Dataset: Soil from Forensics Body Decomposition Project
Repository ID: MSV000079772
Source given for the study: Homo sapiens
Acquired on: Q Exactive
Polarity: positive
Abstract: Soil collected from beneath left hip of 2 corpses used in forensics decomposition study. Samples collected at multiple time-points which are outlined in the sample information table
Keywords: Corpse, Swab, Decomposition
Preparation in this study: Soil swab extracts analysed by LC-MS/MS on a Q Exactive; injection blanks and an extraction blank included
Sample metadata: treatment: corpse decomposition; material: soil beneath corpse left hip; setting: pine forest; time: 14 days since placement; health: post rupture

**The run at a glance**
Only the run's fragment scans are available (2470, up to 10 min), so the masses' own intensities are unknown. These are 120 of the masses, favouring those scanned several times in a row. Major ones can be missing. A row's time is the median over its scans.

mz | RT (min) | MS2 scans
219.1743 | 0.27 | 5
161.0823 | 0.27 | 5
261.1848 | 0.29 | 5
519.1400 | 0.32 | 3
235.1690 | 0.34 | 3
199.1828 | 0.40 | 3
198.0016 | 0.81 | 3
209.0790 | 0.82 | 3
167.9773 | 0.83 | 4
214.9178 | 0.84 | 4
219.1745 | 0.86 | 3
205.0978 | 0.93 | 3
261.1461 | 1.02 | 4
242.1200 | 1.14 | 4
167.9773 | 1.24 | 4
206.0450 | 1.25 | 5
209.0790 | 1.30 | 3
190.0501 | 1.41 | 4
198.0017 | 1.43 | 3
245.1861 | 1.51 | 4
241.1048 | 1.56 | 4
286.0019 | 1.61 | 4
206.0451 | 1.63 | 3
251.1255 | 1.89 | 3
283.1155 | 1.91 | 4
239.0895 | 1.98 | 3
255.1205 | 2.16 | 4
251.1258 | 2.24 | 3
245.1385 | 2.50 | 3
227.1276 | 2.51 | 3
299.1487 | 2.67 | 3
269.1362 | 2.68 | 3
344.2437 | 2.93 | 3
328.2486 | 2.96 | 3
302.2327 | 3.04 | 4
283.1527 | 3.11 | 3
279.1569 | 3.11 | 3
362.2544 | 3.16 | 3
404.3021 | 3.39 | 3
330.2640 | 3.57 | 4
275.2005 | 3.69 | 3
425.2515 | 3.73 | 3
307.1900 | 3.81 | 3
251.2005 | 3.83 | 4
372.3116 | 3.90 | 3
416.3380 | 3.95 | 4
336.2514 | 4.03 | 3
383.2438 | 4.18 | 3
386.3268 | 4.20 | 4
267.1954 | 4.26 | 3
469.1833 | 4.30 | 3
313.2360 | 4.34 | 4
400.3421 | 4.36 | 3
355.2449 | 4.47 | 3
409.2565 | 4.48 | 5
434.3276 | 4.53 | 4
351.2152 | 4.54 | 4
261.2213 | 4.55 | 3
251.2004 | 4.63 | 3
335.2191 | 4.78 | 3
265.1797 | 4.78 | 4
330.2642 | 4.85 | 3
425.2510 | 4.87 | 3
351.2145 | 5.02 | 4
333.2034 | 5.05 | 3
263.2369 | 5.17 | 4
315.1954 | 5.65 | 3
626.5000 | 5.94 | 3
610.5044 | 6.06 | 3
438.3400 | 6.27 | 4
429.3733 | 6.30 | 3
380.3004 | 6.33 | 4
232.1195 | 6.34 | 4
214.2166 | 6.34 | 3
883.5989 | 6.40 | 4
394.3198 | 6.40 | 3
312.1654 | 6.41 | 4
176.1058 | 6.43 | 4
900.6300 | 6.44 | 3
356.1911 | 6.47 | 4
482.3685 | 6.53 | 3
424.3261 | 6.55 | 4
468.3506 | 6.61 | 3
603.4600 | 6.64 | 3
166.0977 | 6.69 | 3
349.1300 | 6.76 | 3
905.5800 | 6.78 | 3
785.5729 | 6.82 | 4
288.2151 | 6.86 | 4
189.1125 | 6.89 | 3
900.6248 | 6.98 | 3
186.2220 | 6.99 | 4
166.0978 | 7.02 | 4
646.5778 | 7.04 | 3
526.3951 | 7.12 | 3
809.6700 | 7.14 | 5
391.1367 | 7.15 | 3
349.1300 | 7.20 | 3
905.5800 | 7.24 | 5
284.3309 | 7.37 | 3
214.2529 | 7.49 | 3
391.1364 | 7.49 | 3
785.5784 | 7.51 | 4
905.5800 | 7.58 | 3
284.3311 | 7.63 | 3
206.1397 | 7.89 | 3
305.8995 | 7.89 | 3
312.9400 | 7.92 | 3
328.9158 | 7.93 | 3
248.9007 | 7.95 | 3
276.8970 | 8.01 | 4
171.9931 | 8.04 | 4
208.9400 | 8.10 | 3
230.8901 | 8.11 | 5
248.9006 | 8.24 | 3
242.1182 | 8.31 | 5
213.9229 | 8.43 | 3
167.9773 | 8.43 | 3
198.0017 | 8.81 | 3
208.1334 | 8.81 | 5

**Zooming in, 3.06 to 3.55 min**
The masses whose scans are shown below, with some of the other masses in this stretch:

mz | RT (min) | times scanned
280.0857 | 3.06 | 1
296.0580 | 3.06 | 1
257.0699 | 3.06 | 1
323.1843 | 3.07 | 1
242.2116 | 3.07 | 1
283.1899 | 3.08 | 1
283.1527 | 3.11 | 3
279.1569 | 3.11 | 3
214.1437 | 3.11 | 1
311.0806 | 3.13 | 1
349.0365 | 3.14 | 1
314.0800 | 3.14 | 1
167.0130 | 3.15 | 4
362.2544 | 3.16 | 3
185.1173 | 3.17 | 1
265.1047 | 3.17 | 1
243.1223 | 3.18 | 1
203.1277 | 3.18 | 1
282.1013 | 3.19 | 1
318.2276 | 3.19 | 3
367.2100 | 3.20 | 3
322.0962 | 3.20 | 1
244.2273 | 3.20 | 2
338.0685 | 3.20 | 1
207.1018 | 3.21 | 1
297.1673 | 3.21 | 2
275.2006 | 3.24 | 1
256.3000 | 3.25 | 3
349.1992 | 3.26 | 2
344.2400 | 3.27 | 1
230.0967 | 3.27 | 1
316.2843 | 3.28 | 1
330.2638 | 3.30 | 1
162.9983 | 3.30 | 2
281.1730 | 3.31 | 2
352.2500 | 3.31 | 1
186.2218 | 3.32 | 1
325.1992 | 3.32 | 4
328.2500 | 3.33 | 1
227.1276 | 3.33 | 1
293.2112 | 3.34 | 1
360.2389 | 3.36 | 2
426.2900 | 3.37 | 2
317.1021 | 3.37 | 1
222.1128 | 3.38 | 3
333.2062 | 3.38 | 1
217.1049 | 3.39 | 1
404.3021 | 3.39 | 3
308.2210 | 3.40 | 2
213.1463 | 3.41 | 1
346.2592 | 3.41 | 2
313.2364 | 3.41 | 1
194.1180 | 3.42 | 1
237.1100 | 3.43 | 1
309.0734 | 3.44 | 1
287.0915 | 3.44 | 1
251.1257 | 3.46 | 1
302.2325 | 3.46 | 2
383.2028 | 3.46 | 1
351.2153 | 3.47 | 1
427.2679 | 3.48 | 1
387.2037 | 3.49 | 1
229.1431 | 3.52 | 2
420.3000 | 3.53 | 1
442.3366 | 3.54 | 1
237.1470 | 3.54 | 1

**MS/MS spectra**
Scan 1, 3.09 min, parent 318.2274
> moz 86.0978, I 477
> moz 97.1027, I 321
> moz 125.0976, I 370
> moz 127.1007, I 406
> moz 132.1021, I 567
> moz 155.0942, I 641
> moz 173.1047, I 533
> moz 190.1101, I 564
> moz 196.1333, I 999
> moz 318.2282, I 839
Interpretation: No confident formula. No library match.

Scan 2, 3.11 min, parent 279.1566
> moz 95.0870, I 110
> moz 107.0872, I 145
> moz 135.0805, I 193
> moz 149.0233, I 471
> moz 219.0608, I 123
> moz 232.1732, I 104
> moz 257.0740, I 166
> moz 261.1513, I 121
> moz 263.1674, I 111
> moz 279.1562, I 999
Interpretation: Ion formula probably C14H24NaO4+.

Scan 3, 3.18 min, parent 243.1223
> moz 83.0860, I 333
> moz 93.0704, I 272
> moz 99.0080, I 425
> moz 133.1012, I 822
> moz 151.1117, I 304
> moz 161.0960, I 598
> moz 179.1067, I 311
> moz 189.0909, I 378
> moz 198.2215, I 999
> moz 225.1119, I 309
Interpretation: The ion is C12H19O5+. Confidence 1.00.
Fragment ions:
- 83.0860 = C6H11+
- 93.0704 = C7H9+
- 99.0080 = C4H3O3+
- 151.1117 = C10H15O+ loss of C2H4O4
- 161.0960 = C11H13O+
- 179.1067 = C11H15O2+ loss of CH2O2 + H2O
- 189.0909 = C12H13O2+ loss of 3 H2O
- 225.1119 = C12H17O4+ loss of H2O

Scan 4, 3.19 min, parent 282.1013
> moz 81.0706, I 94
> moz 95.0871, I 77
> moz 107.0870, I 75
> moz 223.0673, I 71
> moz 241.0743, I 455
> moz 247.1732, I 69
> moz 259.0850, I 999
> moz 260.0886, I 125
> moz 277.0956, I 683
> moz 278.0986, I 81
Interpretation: Likely metal adduct ion. Confidence 0.75.

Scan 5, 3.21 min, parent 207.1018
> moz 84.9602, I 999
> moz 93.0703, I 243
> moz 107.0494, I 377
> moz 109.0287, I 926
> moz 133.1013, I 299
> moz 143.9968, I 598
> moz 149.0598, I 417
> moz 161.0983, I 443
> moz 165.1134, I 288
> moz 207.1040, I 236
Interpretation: The ion is C12H15O3+.

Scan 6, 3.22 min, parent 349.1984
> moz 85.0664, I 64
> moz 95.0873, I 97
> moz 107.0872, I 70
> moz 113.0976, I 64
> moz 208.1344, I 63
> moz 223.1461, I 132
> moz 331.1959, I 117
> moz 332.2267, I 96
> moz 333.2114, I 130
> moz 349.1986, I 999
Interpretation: No confident formula. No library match.

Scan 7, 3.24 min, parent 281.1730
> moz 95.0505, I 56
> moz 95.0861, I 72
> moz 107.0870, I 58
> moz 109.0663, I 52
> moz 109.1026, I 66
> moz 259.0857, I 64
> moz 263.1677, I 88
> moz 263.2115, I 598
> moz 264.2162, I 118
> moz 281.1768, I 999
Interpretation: Ion formula probably C16H25O4+. This spectrum alone may not be enough to confirm it.

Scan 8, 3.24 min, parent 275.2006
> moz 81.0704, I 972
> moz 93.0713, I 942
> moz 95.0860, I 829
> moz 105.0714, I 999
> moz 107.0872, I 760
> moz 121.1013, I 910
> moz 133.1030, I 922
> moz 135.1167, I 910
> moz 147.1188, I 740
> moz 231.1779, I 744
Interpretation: Small ions: 95.0860 C7H11+, 81.0704 C6H9+. No confident formula. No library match.

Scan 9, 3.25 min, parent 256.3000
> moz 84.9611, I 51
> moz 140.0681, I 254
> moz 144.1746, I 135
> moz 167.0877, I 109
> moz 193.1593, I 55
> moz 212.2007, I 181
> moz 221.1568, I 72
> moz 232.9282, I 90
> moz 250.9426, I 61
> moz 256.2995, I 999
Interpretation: Ion formula probably C17H38N+. This spectrum alone may not be enough to confirm it.

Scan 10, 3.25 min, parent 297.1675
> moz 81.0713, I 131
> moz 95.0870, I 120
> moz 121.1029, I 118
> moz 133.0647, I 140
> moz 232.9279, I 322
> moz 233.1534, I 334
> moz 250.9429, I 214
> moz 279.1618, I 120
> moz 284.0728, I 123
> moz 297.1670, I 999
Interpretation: Losses from the precursor: CH2O2 + H2O to 233.1534. No confident formula. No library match.

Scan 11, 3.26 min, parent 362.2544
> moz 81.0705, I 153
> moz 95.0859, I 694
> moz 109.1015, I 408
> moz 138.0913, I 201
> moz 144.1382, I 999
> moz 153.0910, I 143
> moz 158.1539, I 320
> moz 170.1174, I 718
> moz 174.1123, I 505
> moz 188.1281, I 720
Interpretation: Ion formula probably C18H36NO6+. This spectrum alone may not be enough to confirm it. Confidence 0.57.
Fragment ions:
- 81.0705 = C6H9+
- 95.0859 = C7H11+
- 109.1015 = C8H13+
- 153.0910 = C9H13O2+
- 158.1539 = C9H20NO+
- 170.1174 = C9H16NO2+
- 174.1123 = C8H16NO3+
- 188.1281 = C9H18NO3+

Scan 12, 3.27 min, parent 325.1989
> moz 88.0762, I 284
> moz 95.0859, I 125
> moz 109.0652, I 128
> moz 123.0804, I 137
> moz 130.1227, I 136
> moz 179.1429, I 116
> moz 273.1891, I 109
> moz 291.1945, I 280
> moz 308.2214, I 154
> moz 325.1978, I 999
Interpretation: Small ions: 95.0859 C7H11+, 88.0762 C4H10NO+. No confident formula. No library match.

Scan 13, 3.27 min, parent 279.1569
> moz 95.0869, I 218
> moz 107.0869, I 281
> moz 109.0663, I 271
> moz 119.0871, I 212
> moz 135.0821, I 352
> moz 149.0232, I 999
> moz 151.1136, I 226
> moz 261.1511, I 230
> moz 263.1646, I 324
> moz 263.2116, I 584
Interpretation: No confident formula. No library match.

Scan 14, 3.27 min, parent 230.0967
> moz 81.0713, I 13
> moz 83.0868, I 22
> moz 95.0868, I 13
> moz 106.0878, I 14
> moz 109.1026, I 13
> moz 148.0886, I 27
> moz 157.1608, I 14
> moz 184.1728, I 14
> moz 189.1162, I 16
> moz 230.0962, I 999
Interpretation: Small ions: 95.0868 C7H11+. No confident formula. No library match.

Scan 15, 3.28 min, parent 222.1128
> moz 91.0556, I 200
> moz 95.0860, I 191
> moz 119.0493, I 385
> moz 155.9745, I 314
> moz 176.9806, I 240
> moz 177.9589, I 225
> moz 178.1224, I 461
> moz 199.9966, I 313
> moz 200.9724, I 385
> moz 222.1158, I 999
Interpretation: Losses from the precursor: CO2 to 178.1224. Small ions: 95.0860 C7H11+. No confident formula. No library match.

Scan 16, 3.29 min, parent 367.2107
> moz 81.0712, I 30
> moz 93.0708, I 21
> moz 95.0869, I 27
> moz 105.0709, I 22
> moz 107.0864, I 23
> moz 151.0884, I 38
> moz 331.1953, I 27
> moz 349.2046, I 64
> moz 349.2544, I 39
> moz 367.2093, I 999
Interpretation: Small ions: 107.0864 C8H11+, 105.0709 C8H9+, 93.0708 C7H9+. No confident formula. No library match.

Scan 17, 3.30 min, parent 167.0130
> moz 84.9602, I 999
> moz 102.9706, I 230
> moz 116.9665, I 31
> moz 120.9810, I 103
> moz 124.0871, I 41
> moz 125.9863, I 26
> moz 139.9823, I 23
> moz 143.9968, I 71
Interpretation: Likely inorganic or metal-containing ion. Confidence 0.80.

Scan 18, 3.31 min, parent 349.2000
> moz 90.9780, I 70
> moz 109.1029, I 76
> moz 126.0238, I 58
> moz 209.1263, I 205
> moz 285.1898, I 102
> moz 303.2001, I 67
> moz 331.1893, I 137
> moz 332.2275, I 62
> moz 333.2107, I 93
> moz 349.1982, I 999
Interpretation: Losses from the precursor: H2O to 331.1893. No confident formula. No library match.

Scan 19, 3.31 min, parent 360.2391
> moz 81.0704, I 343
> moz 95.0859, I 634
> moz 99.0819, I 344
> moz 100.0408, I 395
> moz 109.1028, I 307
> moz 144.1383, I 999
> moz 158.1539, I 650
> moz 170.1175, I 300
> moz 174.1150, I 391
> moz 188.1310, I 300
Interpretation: Small ions: 95.0859 C7H11+, 81.0704 C6H9+. No confident formula. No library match.

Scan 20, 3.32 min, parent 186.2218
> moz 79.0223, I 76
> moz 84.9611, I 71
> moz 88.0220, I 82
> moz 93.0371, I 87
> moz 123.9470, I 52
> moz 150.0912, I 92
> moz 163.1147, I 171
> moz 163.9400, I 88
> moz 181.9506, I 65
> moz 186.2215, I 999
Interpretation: Ion formula probably C12H28N+.

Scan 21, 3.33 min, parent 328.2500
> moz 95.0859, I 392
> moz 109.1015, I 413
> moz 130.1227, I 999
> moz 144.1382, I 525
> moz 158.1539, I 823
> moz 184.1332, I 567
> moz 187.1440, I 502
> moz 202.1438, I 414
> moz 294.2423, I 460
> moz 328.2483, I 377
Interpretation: Ion formula probably C18H34NO4+. A better scan would help confirm this. Confidence 0.84.
Fragment ions:
- 95.0859 = C7H11+
- 109.1015 = C8H13+
- 130.1227 = C7H16NO+
- 144.1382 = C8H18NO+
- 158.1539 = C9H20NO+
- 184.1332 = C10H18NO2+
- 202.1438 = C10H20NO3+
- 328.2483 = C18H34NO4+ (precursor)

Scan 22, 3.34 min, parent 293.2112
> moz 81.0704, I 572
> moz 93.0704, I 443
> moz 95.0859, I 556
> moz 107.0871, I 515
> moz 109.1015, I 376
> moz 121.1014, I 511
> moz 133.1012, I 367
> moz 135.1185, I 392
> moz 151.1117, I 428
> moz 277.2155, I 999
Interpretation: The ion is C18H29O3+. Confidence 1.00. Class: Fatty Acyls.
Fragment ions:
- 81.0704 = C6H9+
- 93.0704 = C7H9+
- 95.0859 = C7H11+
- 109.1015 = C8H13+
- 151.1117 = C10H15O+

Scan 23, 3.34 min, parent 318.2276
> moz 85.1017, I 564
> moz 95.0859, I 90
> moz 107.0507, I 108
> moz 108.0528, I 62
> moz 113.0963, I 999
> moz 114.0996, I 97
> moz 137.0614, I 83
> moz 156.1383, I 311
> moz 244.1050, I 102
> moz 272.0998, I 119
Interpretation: Small ions: 95.0859 C7H11+, 85.1017 C6H13+. Tentative formulas, best first: C16H32NO5+, score 0.21. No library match.

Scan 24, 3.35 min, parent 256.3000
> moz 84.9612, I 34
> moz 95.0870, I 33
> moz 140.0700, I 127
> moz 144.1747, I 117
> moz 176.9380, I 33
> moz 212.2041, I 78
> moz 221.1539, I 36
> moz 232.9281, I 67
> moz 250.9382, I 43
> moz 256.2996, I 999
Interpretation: Ion formula probably C17H38N+. A better scan would help confirm this.

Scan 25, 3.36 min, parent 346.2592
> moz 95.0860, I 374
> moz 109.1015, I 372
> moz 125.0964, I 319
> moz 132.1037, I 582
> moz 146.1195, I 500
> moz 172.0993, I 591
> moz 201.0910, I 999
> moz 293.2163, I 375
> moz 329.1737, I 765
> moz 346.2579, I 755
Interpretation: Ion formula probably C18H36NO5+. Another ion of the same compound would help confirm this. Much of the strong signal is not assigned to this ion.

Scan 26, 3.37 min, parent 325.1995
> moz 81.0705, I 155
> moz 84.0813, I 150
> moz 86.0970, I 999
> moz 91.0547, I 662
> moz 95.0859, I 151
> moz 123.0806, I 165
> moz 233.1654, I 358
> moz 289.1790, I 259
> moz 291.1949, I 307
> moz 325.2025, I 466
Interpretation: Losses from the precursor: 2 H2O to 289.1790. Small ions: 95.0859 C7H11+, 91.0547 C7H7+, 86.0970 C5H12N+, 84.0813 C5H10N+, 81.0705 C6H9+. No confident formula. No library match.

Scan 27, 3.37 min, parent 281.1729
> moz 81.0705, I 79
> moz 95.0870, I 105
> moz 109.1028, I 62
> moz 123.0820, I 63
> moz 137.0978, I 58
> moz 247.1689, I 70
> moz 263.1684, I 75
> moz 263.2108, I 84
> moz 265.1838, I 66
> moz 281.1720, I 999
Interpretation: Small ions: 81.0705 C6H9+. No confident formula. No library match.

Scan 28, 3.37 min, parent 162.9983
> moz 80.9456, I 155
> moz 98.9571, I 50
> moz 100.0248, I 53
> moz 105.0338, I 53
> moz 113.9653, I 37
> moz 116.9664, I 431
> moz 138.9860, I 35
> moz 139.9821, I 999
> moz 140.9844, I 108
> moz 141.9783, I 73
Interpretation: Likely inorganic or metal-containing ion. Confidence 0.80.

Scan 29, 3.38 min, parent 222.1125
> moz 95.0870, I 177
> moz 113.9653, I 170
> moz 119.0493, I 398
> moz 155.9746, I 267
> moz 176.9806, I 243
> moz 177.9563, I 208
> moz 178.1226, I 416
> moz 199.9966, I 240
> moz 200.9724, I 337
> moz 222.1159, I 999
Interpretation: Losses from the precursor: CO2 to 178.1226. No confident formula. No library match.

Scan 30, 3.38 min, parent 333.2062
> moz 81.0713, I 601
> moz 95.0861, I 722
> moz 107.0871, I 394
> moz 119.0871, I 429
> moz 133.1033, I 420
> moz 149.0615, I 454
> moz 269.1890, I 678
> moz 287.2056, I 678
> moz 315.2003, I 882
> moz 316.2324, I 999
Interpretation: Small ions: 95.0861 C7H11+. No confident formula. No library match.

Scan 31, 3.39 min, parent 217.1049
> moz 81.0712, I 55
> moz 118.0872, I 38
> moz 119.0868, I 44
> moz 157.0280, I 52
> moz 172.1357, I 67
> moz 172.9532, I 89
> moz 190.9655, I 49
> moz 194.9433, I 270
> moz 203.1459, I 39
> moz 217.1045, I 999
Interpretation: Likely inorganic or metal-containing ion. A better scan would help confirm this. Confidence 0.76.

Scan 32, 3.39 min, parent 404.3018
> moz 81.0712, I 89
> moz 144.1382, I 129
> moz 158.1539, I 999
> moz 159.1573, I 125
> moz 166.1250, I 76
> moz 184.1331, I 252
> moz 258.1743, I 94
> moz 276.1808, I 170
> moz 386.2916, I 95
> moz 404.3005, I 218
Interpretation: Ion formula probably C21H42NO6+. A better scan would help confirm this. Confidence 0.59.
Fragment ions:
- 144.1382 = C8H18NO+
- 158.1539 = C9H20NO+
- 184.1331 = C10H18NO2+
- 276.1808 = C13H26NO5+
- 386.2916 = C21H40NO5+ loss of H2O
- 404.3005 = C21H42NO6+ (precursor)

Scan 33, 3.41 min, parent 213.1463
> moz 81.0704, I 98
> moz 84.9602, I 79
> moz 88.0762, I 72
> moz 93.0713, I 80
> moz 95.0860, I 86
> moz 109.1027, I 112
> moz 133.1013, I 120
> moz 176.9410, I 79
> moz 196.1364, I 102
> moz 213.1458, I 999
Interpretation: No confident formula. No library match.

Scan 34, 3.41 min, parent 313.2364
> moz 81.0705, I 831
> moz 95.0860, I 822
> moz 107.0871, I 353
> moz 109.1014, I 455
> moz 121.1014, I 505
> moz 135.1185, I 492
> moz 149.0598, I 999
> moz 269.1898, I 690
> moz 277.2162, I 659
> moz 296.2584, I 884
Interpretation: The ion is C18H33O4+.

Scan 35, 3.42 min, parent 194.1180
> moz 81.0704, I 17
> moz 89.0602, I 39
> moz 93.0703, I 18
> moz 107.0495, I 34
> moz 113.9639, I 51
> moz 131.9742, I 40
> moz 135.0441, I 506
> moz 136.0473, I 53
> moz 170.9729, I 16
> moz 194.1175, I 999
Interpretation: The ion is C11H16NO2+. Confidence 0.99.
Fragment ions:
- 107.0495 = C7H7O+ loss of C4H9NO
- 135.0441 = C8H7O2+ loss of C3H9N
- 194.1175 = C11H16NO2+ (precursor)

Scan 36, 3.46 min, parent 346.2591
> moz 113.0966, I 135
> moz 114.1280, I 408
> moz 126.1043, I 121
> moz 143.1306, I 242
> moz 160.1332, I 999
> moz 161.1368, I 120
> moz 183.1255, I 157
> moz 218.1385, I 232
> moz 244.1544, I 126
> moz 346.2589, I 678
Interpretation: Ion formula probably C18H36NO5+. A better scan would help confirm this. Confidence 0.86.
Fragment ions:
- 113.0966 = C7H13O+
- 160.1332 = C8H18NO2+
- 218.1385 = C10H20NO4+
- 244.1544 = C12H22NO4+
- 346.2589 = C18H36NO5+ (precursor)

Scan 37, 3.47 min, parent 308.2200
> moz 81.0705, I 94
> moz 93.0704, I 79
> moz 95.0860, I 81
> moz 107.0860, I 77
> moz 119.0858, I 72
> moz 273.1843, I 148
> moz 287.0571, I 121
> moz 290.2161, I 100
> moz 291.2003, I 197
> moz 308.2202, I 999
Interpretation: Ion formula probably C18H30NO3+. This spectrum alone may not be enough to confirm it.

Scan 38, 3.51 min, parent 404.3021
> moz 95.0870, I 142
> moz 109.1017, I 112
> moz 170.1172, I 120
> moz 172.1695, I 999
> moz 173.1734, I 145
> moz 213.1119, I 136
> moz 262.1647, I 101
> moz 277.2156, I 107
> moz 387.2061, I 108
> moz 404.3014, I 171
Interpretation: Ion formula probably C21H42NO6+. A better scan would help confirm this. Confidence 0.72.
Fragment ions:
- 109.1017 = C8H13+
- 170.1172 = C9H16NO2+
- 172.1695 = C10H22NO+
- 213.1119 = C11H17O4+
- 262.1647 = C12H24NO5+
- 277.2156 = C18H29O2+
- 404.3014 = C21H42NO6+ (precursor)

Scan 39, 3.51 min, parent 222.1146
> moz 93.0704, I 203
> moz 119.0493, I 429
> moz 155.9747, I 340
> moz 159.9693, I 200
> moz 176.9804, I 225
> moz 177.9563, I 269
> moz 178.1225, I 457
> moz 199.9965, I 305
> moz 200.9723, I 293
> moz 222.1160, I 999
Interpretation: Small ions: 93.0704 C7H9+. No confident formula. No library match.

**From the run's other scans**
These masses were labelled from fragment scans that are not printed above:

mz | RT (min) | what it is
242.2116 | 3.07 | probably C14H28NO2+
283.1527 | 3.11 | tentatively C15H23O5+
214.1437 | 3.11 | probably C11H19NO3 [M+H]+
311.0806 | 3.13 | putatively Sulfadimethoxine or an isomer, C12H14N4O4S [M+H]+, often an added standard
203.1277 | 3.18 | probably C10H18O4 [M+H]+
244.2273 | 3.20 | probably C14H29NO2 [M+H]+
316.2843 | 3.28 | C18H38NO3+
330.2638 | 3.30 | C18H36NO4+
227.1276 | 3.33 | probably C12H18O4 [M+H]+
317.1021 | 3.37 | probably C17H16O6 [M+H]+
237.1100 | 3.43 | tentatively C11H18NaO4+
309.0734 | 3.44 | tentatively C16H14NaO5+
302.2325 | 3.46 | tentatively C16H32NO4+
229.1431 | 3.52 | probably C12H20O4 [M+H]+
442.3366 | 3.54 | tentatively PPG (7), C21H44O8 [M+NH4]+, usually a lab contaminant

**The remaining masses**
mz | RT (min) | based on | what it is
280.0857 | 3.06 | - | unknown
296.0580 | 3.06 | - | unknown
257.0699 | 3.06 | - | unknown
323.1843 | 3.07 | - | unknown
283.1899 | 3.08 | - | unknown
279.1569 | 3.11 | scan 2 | tentatively C14H24NaO4+
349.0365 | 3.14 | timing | probably [M+K]+ of the molecule that gives 311.0806 (putatively Sulfadimethoxine or an isomer), often an added standard
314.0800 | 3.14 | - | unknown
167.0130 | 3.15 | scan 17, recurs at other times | probably an inorganic or metal-containing ion (perhaps background, or a peak's tail)
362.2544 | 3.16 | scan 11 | tentatively C18H36NO6+
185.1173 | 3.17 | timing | probably [M+H-H2O]+ of the molecule that gives 203.1277 (C10H18O4)
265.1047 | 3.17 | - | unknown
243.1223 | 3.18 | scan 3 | C12H19O5+
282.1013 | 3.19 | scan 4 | probably a metal adduct ion
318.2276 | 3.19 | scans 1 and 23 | unknown
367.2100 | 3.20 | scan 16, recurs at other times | unknown (perhaps background, or a peak's tail)
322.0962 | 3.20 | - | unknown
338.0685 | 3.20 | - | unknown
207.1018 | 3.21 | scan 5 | probably C12H15O3+
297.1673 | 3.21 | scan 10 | unknown
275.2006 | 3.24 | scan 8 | unknown
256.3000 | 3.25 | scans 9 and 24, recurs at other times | tentatively C17H38N+ (perhaps background, or a peak's tail)
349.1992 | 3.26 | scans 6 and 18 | unknown
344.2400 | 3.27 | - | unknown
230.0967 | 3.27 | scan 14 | unknown
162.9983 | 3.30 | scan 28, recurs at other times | probably an inorganic or metal-containing ion (perhaps background, or a peak's tail)
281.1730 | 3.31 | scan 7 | tentatively C16H25O4+
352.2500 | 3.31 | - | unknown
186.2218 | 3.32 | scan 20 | tentatively C12H28N+
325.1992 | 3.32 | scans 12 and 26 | unknown
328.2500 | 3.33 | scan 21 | tentatively C18H34NO4+
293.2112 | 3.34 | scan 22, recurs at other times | C18H29O3+ (perhaps background, or a peak's tail)
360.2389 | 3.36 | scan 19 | unknown
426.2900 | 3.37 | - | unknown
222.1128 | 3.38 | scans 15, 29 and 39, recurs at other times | unknown (perhaps background, or a peak's tail)
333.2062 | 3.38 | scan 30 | unknown
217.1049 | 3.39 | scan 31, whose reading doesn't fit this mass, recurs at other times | unknown (perhaps background, or a peak's tail)
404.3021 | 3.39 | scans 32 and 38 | tentatively C21H42NO6+
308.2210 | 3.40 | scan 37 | tentatively C18H30NO3+
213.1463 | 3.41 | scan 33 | unknown
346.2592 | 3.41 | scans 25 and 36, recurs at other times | tentatively C18H36NO5+ (the spectrum may be mixed) (perhaps background, or a peak's tail)
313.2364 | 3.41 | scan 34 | probably C18H33O4+
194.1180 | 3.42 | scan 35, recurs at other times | C11H16NO2+ (perhaps background, or a peak's tail)
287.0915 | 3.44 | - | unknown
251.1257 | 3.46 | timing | probably [M+Na]+ of the molecule that gives 229.1431 (C12H20O4)
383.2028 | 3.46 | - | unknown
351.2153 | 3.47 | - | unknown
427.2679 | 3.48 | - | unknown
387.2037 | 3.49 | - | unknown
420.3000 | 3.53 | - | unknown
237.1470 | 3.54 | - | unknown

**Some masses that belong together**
- At 3.13 min, 2 masses probably come from one molecule, putatively Sulfadimethoxine or an isomer (C12H14N4O4S), often an added standard: 311.0806 [M+H]+ and 349.0365 [M+K]+.
- At 3.18 min, 2 masses probably come from one molecule, C10H18O4: 203.1277 [M+H]+ and 185.1173 [M+H-H2O]+.
- At 3.52 min, 2 masses probably come from one molecule, C12H20O4: 229.1431 [M+H]+ and 251.1257 [M+Na]+.